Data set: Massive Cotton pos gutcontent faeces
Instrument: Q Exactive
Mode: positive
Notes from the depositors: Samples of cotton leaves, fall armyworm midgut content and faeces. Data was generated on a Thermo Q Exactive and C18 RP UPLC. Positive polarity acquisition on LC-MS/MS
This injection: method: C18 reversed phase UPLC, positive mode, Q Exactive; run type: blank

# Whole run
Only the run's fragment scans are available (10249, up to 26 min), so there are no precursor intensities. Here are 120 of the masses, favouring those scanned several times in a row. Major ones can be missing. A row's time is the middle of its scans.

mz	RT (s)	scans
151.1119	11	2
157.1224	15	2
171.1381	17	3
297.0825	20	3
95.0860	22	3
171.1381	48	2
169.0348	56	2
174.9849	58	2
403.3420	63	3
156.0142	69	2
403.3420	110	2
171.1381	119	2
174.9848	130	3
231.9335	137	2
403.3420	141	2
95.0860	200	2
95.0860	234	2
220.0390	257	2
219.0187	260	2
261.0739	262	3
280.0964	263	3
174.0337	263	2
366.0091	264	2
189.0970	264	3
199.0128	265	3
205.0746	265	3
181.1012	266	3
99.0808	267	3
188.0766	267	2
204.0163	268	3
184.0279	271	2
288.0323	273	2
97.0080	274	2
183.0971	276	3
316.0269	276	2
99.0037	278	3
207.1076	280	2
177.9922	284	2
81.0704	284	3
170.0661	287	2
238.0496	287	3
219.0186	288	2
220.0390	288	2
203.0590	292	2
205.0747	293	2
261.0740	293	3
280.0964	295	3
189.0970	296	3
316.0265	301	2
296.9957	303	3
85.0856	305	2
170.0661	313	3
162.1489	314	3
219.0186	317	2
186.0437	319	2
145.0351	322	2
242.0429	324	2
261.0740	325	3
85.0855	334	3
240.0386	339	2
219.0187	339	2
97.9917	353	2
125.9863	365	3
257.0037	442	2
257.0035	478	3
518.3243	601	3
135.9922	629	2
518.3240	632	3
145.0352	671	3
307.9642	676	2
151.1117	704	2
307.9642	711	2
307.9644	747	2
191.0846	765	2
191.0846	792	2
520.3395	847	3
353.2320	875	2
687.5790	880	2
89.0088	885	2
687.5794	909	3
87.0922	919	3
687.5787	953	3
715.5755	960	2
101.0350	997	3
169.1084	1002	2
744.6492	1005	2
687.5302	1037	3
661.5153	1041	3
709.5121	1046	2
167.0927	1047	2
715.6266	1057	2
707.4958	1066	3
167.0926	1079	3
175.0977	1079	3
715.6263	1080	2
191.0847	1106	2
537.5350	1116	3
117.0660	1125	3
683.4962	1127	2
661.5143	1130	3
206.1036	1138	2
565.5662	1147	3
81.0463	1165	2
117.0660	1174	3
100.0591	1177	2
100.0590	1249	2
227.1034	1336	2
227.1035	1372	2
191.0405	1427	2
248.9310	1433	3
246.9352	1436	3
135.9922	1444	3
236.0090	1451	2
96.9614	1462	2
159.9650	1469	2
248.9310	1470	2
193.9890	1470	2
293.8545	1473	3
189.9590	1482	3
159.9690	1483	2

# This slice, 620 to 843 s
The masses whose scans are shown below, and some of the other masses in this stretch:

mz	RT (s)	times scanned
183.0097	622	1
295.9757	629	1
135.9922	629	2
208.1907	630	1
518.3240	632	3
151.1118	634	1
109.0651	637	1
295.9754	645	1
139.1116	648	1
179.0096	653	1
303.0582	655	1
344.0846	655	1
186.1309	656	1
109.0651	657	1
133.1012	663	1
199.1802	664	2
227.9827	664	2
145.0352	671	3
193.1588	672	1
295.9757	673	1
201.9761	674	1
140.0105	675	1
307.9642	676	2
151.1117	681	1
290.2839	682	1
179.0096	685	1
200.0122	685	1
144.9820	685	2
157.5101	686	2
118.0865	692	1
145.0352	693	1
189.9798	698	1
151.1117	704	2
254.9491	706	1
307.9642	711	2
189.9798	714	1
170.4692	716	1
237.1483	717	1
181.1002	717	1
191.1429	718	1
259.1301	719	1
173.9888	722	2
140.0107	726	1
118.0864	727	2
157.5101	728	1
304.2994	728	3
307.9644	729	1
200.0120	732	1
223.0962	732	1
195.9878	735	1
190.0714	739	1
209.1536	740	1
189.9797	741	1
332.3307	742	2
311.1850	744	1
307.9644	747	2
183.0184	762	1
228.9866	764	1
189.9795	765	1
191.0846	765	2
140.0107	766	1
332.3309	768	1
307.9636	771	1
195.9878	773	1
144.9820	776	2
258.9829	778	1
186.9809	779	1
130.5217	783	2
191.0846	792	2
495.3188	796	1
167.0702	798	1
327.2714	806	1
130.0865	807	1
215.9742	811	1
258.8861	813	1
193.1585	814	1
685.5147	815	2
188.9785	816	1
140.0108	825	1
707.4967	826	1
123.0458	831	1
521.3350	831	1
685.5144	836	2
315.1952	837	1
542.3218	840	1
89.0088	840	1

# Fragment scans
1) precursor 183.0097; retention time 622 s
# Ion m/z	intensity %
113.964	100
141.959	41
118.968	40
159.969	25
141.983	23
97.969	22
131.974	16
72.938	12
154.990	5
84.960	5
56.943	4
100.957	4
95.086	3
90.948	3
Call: Likely inorganic or metal-containing ion. (p = 0.80)

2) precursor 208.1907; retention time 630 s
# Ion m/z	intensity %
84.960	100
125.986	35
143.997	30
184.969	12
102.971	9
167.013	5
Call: Ion formula probably C10H26NO3+. The call may need more than this one scan. Some main peaks are unassigned, so the spectrum may be mixed.

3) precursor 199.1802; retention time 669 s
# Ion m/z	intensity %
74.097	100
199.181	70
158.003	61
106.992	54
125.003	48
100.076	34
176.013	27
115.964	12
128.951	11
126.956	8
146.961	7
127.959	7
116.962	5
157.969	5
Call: Ion formula probably C11H23N2O+. Some main peaks are unassigned, so the spectrum may be mixed.

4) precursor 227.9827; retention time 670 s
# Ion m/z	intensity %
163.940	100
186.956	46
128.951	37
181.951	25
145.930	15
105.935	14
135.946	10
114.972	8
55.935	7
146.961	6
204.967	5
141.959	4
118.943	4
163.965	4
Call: Likely inorganic or metal-containing ion. (p = 0.80)

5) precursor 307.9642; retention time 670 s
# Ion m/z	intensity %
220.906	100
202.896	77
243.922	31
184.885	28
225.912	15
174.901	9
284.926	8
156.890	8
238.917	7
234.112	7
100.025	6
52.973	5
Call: Likely inorganic or metal-containing ion. (p = 0.80)

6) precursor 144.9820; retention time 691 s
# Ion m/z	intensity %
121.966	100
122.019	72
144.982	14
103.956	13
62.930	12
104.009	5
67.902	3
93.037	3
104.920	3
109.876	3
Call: Likely inorganic or metal-containing ion. (p = 0.80)

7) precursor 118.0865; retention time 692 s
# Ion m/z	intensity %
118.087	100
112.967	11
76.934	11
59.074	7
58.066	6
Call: Ion formula probably C5H12NO2+.

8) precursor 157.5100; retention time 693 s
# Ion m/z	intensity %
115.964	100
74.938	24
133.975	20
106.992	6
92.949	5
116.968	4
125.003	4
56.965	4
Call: Likely inorganic or metal-containing ion. (p = 0.80)

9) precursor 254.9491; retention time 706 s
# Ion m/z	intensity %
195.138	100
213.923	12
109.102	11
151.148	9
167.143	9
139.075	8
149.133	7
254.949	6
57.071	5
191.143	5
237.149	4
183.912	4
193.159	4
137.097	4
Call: Likely inorganic or metal-containing ion. This scan alone may not settle the call. (p = 0.78)

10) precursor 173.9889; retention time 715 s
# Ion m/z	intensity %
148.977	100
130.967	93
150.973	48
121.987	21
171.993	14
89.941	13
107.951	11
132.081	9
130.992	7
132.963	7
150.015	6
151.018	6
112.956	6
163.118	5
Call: Likely inorganic or metal-containing ion. (p = 0.80)

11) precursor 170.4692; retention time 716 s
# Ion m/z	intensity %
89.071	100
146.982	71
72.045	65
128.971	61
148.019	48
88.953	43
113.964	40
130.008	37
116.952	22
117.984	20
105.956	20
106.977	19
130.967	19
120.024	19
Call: No confident match or formula.

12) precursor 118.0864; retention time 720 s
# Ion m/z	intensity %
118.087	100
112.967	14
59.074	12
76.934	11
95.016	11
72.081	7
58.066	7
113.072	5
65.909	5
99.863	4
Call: Ion formula C5H12NO2+; adduct and structure open.

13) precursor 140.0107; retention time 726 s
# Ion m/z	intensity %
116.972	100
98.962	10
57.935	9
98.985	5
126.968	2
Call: Likely inorganic or metal-containing ion. (p = 0.80)

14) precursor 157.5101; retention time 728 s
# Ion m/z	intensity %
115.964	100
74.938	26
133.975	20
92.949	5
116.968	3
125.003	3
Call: Likely inorganic or metal-containing ion. (p = 0.80)

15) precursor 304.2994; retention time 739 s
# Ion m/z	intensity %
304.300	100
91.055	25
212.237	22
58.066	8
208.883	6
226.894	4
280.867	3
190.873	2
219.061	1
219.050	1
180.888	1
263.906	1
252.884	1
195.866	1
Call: Ion formula C21H38N+; adduct and structure open. This scan alone may not settle the call. (p = 0.97).
Peaks: 58.066: C3H8N+ | 91.055: C7H7+ | 212.237: C14H30N+ (loss of C7H8) | 304.300: precursor

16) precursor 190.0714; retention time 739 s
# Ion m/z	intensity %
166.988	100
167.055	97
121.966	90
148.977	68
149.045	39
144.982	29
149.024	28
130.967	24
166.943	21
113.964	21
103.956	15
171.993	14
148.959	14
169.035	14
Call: Likely magnesium adduct ion: MgC9H12NO2+. (p = 0.96)

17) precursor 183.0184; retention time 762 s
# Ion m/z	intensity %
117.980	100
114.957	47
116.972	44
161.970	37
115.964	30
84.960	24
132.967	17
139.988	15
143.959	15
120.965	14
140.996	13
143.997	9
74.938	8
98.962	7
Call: Likely inorganic or metal-containing ion. (p = 0.80)

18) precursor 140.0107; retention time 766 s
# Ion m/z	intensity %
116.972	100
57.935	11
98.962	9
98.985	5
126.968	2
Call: Likely inorganic or metal-containing ion. (p = 0.80)

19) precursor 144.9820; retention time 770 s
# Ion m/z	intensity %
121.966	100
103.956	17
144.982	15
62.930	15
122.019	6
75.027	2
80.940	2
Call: Likely inorganic or metal-containing ion. (p = 0.80)

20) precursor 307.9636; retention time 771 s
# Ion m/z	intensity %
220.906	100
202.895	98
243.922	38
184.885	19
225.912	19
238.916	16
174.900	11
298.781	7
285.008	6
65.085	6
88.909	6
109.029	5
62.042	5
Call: Likely inorganic or metal-containing ion. (p = 0.80)

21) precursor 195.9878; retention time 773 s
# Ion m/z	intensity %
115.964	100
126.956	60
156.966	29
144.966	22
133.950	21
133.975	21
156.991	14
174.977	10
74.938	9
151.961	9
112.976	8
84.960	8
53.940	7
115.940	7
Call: Likely inorganic or metal-containing ion. (p = 0.80)

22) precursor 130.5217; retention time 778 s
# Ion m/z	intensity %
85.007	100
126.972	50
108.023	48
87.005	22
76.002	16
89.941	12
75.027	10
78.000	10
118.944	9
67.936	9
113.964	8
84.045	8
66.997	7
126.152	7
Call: No annotation.

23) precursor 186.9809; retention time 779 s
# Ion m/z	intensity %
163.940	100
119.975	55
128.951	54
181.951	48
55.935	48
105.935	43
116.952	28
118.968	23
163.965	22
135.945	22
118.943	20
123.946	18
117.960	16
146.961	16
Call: Likely inorganic or metal-containing ion. (p = 0.80)

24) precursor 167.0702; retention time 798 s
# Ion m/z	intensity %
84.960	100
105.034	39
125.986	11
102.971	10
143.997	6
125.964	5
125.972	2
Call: Ion formula C9H11O3+; adduct and structure open. Some main peaks are unassigned, so the spectrum may be mixed.

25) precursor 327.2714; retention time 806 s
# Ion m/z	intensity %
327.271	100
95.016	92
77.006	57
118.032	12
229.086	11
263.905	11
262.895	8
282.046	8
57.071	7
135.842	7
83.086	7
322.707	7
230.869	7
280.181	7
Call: Low-mass fragments fit 83.086 C6H11+, 57.071 C4H9+.

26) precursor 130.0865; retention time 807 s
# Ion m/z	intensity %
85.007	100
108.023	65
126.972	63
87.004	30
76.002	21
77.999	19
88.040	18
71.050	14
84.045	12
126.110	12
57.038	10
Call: Ion formula C6H12NO2+; adduct and structure open. Some main peaks are unassigned, so the spectrum may be mixed.

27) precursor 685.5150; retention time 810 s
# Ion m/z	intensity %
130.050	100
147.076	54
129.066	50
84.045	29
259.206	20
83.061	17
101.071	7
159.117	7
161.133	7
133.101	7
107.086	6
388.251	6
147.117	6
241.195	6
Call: C41H69N2O6+; most likely C41H68N2O6 as [M+H]+. No structure assigned. (p = 0.87).
Peaks: 83.061: C4H7N2+ | 84.045: C4H6NO+ | 101.071: C4H9N2O+ | 107.086: C8H11+ | 129.066: C5H9N2O2+ | 130.050: C5H8NO3+ | 133.101: C10H13+ | 147.076: C5H11N2O3+ | 147.117: C11H15+ | 159.117: C12H15+ | 161.133: C12H17+ | 241.195: C18H25+ | 259.206: C18H27O+ | 388.251: C23H34NO4+
Possible structures for C41H68N2O6 [M+H]+ (probability): CCCCCC=CCC=CCCCCCCCC(=O)OC(C)C=CCC=CCC=CCCCCCCCC(=O)NC(CCC(N)=O)C(=O)O: 0.43 | none of these: 0.57

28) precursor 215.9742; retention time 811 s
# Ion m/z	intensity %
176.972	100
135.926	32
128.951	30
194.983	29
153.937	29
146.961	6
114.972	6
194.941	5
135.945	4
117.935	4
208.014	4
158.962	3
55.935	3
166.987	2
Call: Likely inorganic or metal-containing ion. (p = 0.80)

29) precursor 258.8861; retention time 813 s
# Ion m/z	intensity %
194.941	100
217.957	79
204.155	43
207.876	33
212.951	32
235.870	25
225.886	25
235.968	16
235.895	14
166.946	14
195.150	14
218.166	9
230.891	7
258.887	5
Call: Likely inorganic or metal-containing ion. (p = 0.80)

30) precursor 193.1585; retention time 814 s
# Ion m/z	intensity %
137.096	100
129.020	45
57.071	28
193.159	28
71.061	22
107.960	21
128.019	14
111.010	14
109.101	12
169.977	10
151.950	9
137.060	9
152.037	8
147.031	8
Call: Ion formula probably C13H21O+. (p = 0.79).
Peaks: 57.071: C4H9+ | 109.101: C8H13+ (loss of C5H8O) | 137.096: C9H13O+ (loss of C4H8) | 193.159: precursor

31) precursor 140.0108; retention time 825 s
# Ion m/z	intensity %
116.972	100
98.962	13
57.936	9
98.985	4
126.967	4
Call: Ion formula C4H7KNO2+; adduct and structure open. Another ion of the same compound would help confirm this. Some main peaks are unassigned, so the spectrum may be mixed.

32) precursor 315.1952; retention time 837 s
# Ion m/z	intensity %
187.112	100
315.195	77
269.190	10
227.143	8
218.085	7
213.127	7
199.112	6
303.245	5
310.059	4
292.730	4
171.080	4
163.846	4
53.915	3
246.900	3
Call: Tentatively CC(C)c1ccc2c(c1)C(=O)CC1C(C)(C(=O)O)CCCC21C (C20H26O3, [M+H]+). (p = 0.66).
Peaks: 187.112: C13H15O+ | 199.112: C14H15O+ | 213.127: C15H17O+ | 227.143: C16H19O+ (loss of C4H8O2) | 269.190: C19H25O+ (loss of CH2O2) | 315.195: precursor
Possible structures for C20H26O3 [M+H]+ (probability): CC(C)c1ccc2c(c1)C(=O)CC1C(C)(C(=O)O)CCCC21C: 0.66 | CC(C)c1ccc2c(c1)C(=O)CC1C(C)(C)CCCC21C(=O)O: 0.06 | CC(C)c1ccc2c(c1)C(=O)CC1C(C)(OC=O)CCCC21C: 0.05 | CC(C)c1ccc2c(c1)CC(=O)C1C(C)(C(=O)O)CCCC21C: 0.04 | CC(C)c1ccc2c(c1)C(=O)CC1(C)C(C(=O)O)CCCC21C: 0.04 | none of these: 0.15

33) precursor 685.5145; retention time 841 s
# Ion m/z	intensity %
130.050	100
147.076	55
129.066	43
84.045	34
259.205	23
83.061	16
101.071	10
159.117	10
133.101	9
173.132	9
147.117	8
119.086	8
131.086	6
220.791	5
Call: C41H69N2O6+; most likely C41H68N2O6 as [M+H]+. No structure assigned. (p = 0.87). Class: Carboxylic acids and derivatives.
Peaks: 83.061: C4H7N2+ | 84.045: C4H6NO+ | 101.071: C4H9N2O+ | 119.086: C9H11+ | 129.066: C5H9N2O2+ | 130.050: C5H8NO3+ | 131.086: C10H11+ | 133.101: C10H13+ | 147.076: C5H11N2O3+ | 147.117: C11H15+ | 159.117: C12H15+ | 259.205: C18H27O+

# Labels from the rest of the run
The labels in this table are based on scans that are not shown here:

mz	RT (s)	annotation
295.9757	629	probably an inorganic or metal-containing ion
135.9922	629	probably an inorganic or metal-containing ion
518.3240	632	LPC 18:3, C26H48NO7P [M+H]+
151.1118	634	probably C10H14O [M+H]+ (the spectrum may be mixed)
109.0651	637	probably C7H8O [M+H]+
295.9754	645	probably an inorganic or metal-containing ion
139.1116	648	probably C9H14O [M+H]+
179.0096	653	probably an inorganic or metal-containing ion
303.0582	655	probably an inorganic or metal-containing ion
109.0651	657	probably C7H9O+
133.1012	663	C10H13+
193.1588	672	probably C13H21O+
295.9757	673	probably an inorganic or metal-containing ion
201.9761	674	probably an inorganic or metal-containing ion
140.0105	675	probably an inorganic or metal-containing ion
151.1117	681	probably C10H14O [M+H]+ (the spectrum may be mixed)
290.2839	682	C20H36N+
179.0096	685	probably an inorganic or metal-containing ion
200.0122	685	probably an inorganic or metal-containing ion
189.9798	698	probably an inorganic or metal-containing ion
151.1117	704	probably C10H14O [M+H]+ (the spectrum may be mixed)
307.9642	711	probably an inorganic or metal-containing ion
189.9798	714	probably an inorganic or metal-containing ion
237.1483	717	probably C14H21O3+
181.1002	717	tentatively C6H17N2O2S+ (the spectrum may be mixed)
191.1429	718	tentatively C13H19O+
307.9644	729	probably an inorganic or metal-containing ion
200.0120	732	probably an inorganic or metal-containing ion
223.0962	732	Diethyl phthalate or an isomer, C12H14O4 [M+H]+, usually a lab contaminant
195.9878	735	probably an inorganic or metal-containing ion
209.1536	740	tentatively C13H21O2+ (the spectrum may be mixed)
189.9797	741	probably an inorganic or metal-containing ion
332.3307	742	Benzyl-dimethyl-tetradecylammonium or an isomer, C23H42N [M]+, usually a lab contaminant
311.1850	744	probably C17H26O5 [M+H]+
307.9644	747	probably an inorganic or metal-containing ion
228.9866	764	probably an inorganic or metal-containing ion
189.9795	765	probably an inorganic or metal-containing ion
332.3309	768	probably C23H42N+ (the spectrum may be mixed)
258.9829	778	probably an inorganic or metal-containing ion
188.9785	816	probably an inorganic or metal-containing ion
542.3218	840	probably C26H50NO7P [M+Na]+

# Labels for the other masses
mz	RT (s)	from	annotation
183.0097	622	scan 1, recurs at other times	probably an inorganic or metal-containing ion (perhaps background, or a peak's tail)
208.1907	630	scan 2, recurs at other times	tentatively C10H26NO3+ (the spectrum may be mixed) (perhaps background, or a peak's tail)
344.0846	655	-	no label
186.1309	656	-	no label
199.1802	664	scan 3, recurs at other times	tentatively C11H23N2O+ (the spectrum may be mixed) (perhaps background, or a peak's tail)
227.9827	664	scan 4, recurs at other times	probably an inorganic or metal-containing ion (perhaps background, or a peak's tail)
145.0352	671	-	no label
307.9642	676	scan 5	probably an inorganic or metal-containing ion
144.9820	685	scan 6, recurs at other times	probably an inorganic or metal-containing ion (perhaps background, or a peak's tail)
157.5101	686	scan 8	probably an inorganic or metal-containing ion
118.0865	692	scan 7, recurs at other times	tentatively C5H12NO2+ (perhaps background, or a peak's tail)
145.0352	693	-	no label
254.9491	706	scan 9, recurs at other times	probably an inorganic or metal-containing ion (perhaps background, or a peak's tail)
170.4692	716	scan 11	no label
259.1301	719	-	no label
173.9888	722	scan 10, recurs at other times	probably an inorganic or metal-containing ion (perhaps background, or a peak's tail)
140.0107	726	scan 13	probably an inorganic or metal-containing ion
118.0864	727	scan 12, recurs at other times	probably C5H12NO2+ (perhaps background, or a peak's tail)
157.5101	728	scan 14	probably an inorganic or metal-containing ion
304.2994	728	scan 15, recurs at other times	probably C21H38N+ (perhaps background, or a peak's tail)
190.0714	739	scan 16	probably a magnesium adduct ion
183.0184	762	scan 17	probably an inorganic or metal-containing ion
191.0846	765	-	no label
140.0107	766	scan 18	probably an inorganic or metal-containing ion
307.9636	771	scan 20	probably an inorganic or metal-containing ion
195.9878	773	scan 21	probably an inorganic or metal-containing ion
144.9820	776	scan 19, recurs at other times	probably an inorganic or metal-containing ion (perhaps background, or a peak's tail)
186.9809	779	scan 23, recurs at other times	probably an inorganic or metal-containing ion (perhaps background, or a peak's tail)
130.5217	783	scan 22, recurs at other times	no label (perhaps background, or a peak's tail)
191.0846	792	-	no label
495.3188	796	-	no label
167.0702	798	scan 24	probably C9H11O3+ (the spectrum may be mixed)
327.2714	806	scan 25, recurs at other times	no label (perhaps background, or a peak's tail)
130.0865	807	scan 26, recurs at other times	probably C6H12NO2+ (the spectrum may be mixed) (perhaps background, or a peak's tail)
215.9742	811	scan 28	probably an inorganic or metal-containing ion
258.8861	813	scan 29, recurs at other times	probably an inorganic or metal-containing ion (perhaps background, or a peak's tail)
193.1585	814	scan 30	tentatively C13H21O+
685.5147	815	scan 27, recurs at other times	probably C41H68N2O6 [M+H]+ (perhaps background, or a peak's tail)
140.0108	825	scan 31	probably C4H7KNO2+ (the spectrum may be mixed)
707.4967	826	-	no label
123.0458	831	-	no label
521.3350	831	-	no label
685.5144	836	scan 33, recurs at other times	probably C41H68N2O6 [M+H]+ (perhaps background, or a peak's tail)
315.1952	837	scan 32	tentatively CC(C)c1ccc2c(c1)C(=O)CC1C(C)(C(=O)O)CCCC21C, C20H26O3 [M+H]+
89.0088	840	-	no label